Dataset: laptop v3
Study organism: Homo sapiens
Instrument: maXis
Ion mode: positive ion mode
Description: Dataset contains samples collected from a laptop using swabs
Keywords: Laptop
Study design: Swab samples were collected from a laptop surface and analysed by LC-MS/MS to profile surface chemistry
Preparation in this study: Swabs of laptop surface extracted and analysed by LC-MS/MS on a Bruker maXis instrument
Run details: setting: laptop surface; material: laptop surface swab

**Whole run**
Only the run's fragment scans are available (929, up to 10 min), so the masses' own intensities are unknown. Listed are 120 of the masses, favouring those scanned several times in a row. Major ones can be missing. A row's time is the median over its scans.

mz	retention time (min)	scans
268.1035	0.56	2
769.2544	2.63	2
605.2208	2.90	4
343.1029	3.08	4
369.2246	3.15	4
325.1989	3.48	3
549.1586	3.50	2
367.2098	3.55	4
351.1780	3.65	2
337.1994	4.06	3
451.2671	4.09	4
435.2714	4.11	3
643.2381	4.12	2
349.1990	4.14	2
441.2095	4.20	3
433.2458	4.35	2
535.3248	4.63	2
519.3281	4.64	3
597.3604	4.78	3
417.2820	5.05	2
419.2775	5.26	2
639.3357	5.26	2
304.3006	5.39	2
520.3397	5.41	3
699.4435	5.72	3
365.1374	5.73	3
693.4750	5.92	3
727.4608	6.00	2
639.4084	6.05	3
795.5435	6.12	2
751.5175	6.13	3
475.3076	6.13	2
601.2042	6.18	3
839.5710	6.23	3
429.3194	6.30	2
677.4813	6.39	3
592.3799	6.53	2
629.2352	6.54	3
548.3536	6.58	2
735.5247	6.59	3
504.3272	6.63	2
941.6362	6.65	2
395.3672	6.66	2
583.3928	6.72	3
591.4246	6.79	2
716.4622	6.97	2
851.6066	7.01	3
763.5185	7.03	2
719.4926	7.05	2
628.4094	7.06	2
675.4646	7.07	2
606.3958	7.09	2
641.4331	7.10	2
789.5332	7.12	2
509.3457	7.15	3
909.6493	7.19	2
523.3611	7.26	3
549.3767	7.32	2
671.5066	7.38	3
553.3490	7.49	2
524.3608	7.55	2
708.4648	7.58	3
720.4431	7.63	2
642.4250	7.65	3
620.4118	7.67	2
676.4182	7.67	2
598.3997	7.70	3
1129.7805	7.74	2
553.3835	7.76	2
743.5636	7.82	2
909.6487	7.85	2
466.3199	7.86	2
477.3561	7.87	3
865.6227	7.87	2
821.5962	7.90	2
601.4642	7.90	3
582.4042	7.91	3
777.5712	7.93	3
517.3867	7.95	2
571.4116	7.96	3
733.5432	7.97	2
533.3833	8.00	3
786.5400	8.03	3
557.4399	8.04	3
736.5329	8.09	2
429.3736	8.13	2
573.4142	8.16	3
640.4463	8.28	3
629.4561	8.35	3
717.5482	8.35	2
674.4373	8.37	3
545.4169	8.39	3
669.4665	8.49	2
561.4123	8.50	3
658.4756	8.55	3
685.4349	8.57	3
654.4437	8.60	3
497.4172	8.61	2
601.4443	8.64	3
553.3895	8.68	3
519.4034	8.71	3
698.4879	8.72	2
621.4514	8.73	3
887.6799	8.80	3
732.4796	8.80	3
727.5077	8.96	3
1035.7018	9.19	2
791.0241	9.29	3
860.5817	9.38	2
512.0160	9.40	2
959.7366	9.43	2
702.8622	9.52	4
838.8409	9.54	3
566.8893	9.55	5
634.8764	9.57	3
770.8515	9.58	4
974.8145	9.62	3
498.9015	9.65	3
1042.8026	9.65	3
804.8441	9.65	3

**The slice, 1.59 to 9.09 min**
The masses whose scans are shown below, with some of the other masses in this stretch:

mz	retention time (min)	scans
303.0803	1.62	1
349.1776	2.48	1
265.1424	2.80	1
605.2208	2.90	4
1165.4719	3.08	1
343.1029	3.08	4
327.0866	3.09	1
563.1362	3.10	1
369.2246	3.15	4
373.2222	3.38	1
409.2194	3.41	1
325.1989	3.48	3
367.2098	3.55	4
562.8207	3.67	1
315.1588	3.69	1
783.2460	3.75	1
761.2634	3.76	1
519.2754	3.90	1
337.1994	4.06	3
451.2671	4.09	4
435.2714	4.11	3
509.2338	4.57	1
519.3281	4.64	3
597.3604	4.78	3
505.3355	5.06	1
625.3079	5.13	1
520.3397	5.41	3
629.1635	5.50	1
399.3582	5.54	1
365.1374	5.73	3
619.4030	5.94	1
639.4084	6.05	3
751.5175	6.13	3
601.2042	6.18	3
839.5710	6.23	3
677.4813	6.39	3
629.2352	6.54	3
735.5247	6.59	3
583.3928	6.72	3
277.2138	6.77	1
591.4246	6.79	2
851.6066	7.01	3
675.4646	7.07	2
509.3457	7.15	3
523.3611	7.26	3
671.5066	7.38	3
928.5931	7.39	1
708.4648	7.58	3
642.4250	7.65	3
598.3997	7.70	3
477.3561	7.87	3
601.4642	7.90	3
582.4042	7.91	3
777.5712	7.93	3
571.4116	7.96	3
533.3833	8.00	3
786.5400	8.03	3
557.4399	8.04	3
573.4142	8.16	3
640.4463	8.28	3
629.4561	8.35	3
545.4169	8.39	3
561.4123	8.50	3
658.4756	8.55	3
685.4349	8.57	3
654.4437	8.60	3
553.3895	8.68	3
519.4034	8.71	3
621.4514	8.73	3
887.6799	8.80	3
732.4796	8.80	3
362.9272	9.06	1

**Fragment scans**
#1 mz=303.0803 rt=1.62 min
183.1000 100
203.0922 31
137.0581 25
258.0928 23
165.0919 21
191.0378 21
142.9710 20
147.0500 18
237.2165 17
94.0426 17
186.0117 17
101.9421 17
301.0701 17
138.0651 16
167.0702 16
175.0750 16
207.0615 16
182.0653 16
Fragments with one fitting formula: 165.0919 C10H13O2+.

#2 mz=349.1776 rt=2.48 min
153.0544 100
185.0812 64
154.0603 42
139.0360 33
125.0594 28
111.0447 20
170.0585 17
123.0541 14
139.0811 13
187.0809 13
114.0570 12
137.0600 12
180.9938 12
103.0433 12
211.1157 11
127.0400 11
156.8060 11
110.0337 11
Fragments with one fitting formula: 111.0447 C6H7O2+.

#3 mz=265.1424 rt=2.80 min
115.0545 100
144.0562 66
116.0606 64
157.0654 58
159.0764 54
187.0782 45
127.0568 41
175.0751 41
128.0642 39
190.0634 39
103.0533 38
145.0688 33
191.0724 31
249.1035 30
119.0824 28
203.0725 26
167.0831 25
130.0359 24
Likely formula C15H20O4 ([M+H]+, ion C15H21O4+). Some main peaks are unassigned, so the spectrum may be mixed.

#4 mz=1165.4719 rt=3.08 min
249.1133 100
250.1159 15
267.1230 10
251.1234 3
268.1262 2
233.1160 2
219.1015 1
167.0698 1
The ion is C56H77O26+. Confidence 1.00. Class: Lignan glycosides.
Peak formulas, by exact mass:
- m/z 267.1230 C14H19O5+
- m/z 249.1133 C14H17O4+

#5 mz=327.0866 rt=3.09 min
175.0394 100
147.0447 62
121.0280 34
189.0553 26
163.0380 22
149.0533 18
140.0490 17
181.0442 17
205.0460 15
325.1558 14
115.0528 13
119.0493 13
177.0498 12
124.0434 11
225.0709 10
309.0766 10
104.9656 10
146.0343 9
The ion is C18H15O6+. Confidence 0.99.
Peak formulas, by exact mass:
- m/z 309.0766 C18H13O5+
- m/z 189.0553 C11H9O3+
- m/z 175.0394 C10H7O3+
- m/z 163.0380 C9H7O3+
- m/z 147.0447 C9H7O2+
- m/z 121.0280 C7H5O2+
- m/z 119.0493 C8H7O+

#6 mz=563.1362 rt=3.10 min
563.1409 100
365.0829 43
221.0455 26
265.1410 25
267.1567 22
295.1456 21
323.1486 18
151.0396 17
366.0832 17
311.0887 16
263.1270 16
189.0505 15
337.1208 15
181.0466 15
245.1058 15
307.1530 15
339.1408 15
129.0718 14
Not annotated.

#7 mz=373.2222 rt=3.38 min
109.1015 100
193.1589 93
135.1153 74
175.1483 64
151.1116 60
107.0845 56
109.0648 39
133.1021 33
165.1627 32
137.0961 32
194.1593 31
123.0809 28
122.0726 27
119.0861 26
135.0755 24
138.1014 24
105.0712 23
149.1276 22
Likely formula C19H32O7 ([M+H]+, ion C19H33O7+). Confidence 0.92.
Peak formulas, by exact mass:
- m/z 193.1589 C13H21O+
- m/z 175.1483 C13H19+
- m/z 165.1627 C12H21+
- m/z 151.1116 C10H15O+
- m/z 137.0961 C9H13O+
- m/z 133.1021 C10H13+
- m/z 123.0809 C8H11O+
- m/z 122.0726 C8H10O+•
- m/z 119.0861 C9H11+
- m/z 109.1015 C8H13+
- m/z 109.0648 C7H9O+
- m/z 107.0845 C8H11+

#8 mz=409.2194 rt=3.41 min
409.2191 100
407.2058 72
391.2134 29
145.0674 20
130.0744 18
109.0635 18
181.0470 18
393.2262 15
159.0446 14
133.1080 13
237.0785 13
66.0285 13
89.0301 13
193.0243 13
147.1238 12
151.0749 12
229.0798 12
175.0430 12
Fragments with one fitting formula: 147.1238 C5H15N4O+.

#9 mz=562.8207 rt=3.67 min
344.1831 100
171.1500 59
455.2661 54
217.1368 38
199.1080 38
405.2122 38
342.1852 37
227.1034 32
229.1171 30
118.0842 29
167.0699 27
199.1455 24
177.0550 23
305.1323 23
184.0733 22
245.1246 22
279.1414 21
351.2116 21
Fragments with one fitting formula: 171.1500 C9H19N2O+.

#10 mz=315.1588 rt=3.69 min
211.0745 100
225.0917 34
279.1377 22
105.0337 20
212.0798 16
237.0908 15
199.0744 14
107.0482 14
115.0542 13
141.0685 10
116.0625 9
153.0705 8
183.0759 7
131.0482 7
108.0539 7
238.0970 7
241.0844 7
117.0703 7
Likely formula C19H22O4 ([M+H]+, ion C19H23O4+). Confidence 0.91.
Peak formulas, by exact mass:
- m/z 279.1377 C19H19O2+
- m/z 241.0844 C15H13O3+
- m/z 237.0908 C16H13O2+
- m/z 225.0917 C15H13O2+
- m/z 211.0745 C14H11O2+
- m/z 199.0744 C13H11O2+
- m/z 153.0705 C12H9+
- m/z 131.0482 C9H7O+
- m/z 117.0703 C9H9+
- m/z 115.0542 C9H7+
- m/z 107.0482 C7H7O+
- m/z 105.0337 C7H5O+
Possible structures for C19H22O4 [M+H]+ (probability):
- 14% Oc1ccc2cc1Oc1ccc(cc1)CCC(O)CC(O)CC2
- 3% Oc1ccc2cc1-c1cc(ccc1O)CCC(O)CC(O)CC2
- 83% other

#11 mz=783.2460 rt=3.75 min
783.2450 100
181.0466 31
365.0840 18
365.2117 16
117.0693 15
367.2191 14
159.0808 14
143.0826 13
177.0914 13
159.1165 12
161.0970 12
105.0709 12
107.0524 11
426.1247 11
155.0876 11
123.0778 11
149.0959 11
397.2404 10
Likely formula C37H44O17 ([M+Na]+, ion C37H44NaO17+). This ion alone may not settle the call. Confidence 0.90.
Peak formulas, by exact mass:
- m/z 783.2450 C37H44NaO17+ precursor
- m/z 365.2117 C24H29O3+
- m/z 365.0840 C15H18NaO9+
- m/z 181.0466 C7H10NaO4+
- m/z 177.0914 C11H13O2+
- m/z 161.0970 C11H13O+
- m/z 159.1165 C12H15+
- m/z 159.0808 C11H11O+
- m/z 149.0959 C10H13O+
- m/z 123.0778 C6H12NaO+
- m/z 117.0693 C9H9+

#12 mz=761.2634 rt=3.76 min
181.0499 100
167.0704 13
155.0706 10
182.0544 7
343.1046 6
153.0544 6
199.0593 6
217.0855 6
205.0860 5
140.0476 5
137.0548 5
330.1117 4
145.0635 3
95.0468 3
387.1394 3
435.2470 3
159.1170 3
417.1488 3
Elutes with scan 11, and together they fit one molecule, C37H44O17, as [M+Na]+ there and [M+H]+ here. So this ion is probably C37H45O17+.
Peak formulas, by exact mass:
- m/z 217.0855 C13H13O3+
- m/z 205.0860 C12H13O3+
- m/z 199.0593 C9H11O5+
- m/z 181.0499 C9H9O4+
- m/z 167.0704 C9H11O3+
- m/z 155.0706 C8H11O3+
- m/z 153.0544 C8H9O3+
Possible structures for C37H44O17 [M+H]+ (probability):
- 20% COc1cc(C(=O)OCC2OC(Oc3c(OC)cc(C4OCC5C(c6cc(OC)c(O)c(OC)c6)OCC45)cc3OC)C(O)C(O)C2O)cc(OC)c1O (in silico)
- 80% other

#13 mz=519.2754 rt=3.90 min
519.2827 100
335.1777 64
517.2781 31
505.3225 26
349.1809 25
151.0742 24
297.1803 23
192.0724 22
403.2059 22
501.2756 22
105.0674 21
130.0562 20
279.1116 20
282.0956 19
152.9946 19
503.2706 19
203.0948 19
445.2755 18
Precursor loses C2H2O3 to 445.2755.

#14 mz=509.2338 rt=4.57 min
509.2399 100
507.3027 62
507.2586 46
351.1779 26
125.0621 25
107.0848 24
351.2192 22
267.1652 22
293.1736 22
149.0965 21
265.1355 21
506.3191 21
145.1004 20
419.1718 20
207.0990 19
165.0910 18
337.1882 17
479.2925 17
Fragments with one fitting formula: 149.0965 C10H13O+, 145.1004 C11H13+, 107.0848 C8H11+.

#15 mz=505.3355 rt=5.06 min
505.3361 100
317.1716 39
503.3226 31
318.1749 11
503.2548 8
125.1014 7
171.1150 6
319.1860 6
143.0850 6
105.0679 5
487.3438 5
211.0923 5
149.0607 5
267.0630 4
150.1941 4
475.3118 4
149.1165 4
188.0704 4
Fragments with one fitting formula: 149.1165 C7H17O3+, 143.0850 C11H11+.

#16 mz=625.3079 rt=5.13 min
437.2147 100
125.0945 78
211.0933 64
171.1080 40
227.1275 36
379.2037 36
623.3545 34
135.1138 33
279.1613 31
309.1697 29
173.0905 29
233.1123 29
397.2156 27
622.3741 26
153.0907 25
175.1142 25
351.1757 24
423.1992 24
Not annotated.

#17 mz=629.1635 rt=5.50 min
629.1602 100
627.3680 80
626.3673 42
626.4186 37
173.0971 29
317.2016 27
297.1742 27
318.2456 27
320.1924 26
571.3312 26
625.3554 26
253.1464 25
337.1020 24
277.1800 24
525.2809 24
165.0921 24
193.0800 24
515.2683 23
Not annotated.

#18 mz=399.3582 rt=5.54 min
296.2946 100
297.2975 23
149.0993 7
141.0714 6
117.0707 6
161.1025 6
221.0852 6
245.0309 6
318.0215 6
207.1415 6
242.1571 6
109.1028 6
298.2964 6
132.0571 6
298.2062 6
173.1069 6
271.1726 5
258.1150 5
Likely formula C23H46N2O3 ([M+H]+, ion C23H47N2O3+). Confidence 0.95. Class: Carboxylic acids and derivatives.
Peak formulas, by exact mass:
- m/z 296.2946 C19H38NO+
- m/z 117.0707 C9H9+
Possible structures for C23H46N2O3 [M+H]+ (probability):
- 49% pendecamaine, CCCCCCCCCCCCCCCC(=O)NCCC[N+](C)(C)CC(=O)[O-]
- 51% other

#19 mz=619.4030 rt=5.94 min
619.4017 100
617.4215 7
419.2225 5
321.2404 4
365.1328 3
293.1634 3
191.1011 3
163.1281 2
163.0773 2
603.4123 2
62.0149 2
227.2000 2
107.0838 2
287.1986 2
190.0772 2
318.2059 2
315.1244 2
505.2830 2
Unassigned.

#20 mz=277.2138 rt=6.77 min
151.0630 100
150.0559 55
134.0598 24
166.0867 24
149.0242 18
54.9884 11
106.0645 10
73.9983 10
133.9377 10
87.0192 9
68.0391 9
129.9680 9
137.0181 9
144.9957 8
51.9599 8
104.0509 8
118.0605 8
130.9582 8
Unknown.

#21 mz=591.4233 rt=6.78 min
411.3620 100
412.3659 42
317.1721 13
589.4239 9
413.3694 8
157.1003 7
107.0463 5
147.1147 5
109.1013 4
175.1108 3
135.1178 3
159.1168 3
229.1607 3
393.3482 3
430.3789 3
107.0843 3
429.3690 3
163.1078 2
Likely formula C35H58O7 ([M+H]+, ion C35H59O7+). Confidence 0.90.
Peak formulas, by exact mass:
- m/z 411.3620 C29H47O+
- m/z 157.1003 C12H13+
- m/z 109.1013 C8H13+
Possible structures for C35H58O7 [M+H]+ (probability):
- 47% CCC(CCC(C)C1CCC2C3C(=O)C=C4CC(OC5OC(CO)C(O)C(O)C5O)CCC4(C)C3CCC12C)C(C)C
- 53% other

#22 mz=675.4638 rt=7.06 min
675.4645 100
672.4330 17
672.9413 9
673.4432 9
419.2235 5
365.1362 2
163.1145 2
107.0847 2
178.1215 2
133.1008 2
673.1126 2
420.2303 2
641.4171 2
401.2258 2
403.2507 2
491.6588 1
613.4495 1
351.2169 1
Fragments with one fitting formula: 133.1008 C10H13+, 107.0847 C8H11+.

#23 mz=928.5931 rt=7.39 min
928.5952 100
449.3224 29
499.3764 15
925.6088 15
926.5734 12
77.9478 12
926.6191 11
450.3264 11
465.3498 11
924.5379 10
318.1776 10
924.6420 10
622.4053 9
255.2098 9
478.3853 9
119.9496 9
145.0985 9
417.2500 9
Ion formula probably C49H87NO13P+. Confidence 0.58.
Peak formulas, by exact mass:
- m/z 928.5952 C49H87NO13P+ precursor
- m/z 622.4053 C31H61NO9P+
- m/z 449.3224 C34H41+
- m/z 417.2500 C21H37O8+
- m/z 255.2098 C19H27+

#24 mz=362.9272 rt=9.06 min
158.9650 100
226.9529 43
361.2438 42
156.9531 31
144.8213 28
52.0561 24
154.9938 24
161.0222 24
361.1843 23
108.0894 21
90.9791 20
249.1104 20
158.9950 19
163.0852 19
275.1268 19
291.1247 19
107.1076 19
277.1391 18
Ion formula probably C11H6Cl3N4O2S+. Some main peaks are unassigned, so the spectrum may be mixed.

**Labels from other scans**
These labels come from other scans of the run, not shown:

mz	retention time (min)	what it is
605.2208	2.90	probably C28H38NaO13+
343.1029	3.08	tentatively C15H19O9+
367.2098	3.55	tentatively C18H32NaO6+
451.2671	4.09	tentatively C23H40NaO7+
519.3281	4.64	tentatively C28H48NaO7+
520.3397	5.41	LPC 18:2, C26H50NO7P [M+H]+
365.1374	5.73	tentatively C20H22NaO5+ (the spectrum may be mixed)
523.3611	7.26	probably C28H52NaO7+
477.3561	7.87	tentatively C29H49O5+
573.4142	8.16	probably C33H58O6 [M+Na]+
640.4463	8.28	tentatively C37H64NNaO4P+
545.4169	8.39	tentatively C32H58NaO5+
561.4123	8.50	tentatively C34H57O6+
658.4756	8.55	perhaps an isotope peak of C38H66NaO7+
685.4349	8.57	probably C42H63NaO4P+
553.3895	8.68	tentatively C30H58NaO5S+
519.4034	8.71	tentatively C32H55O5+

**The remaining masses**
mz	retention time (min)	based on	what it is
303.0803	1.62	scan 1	unknown
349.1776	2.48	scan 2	unknown
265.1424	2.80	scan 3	probably C15H20O4 [M+H]+ (the spectrum may be mixed)
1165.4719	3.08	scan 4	C56H77O26+
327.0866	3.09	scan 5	C18H15O6+
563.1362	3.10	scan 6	unknown
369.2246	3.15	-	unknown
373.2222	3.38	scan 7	probably C19H32O7 [M+H]+
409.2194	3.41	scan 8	unknown
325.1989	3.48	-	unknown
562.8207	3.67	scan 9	unknown
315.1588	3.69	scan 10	probably C19H22O4 [M+H]+
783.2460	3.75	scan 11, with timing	probably [M+Na]+ of the molecule that gives 761.2634 (C37H44O17)
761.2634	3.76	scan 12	probably C37H44O17 [M+H]+
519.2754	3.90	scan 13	unknown
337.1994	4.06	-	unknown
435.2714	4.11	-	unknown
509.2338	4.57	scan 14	unknown
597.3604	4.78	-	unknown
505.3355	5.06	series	probably a PEG-type polymer or detergent, one of a series 44.026 Da apart in neutral mass
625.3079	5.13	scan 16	unknown
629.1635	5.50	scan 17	unknown
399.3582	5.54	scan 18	probably C23H46N2O3 [M+H]+
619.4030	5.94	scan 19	unknown
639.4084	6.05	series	probably a PEG-type polymer or detergent, one of a series 44.026 Da apart in neutral mass
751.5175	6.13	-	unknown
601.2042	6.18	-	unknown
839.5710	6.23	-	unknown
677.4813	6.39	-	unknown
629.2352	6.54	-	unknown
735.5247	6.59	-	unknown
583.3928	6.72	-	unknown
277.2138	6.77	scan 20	unknown
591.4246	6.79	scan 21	probably C35H58O7 [M+H]+
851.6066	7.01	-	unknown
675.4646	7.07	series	probably a PEG-type polymer or detergent, one of a series 44.026 Da apart in neutral mass
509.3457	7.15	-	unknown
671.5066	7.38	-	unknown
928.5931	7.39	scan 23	tentatively C49H87NO13P+
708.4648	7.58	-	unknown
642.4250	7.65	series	probably a PEG-type polymer or detergent, one of a series 44.026 Da apart in neutral mass
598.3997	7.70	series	probably a PEG-type polymer or detergent, one of a series 44.026 Da apart in neutral mass
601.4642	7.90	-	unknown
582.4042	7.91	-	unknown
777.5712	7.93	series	probably a PEG-type polymer or detergent, one of a series 44.026 Da apart in neutral mass
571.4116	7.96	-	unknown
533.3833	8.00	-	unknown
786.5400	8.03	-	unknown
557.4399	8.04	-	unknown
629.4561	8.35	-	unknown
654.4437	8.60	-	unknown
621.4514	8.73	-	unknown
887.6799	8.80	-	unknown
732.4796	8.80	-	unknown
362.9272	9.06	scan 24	tentatively C11H6Cl3N4O2S+ (the spectrum may be mixed)

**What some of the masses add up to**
- At 3.76 min, 2 masses probably come from one molecule, C37H44O17: 761.2634 [M+H]+ and 783.2460 [M+Na]+.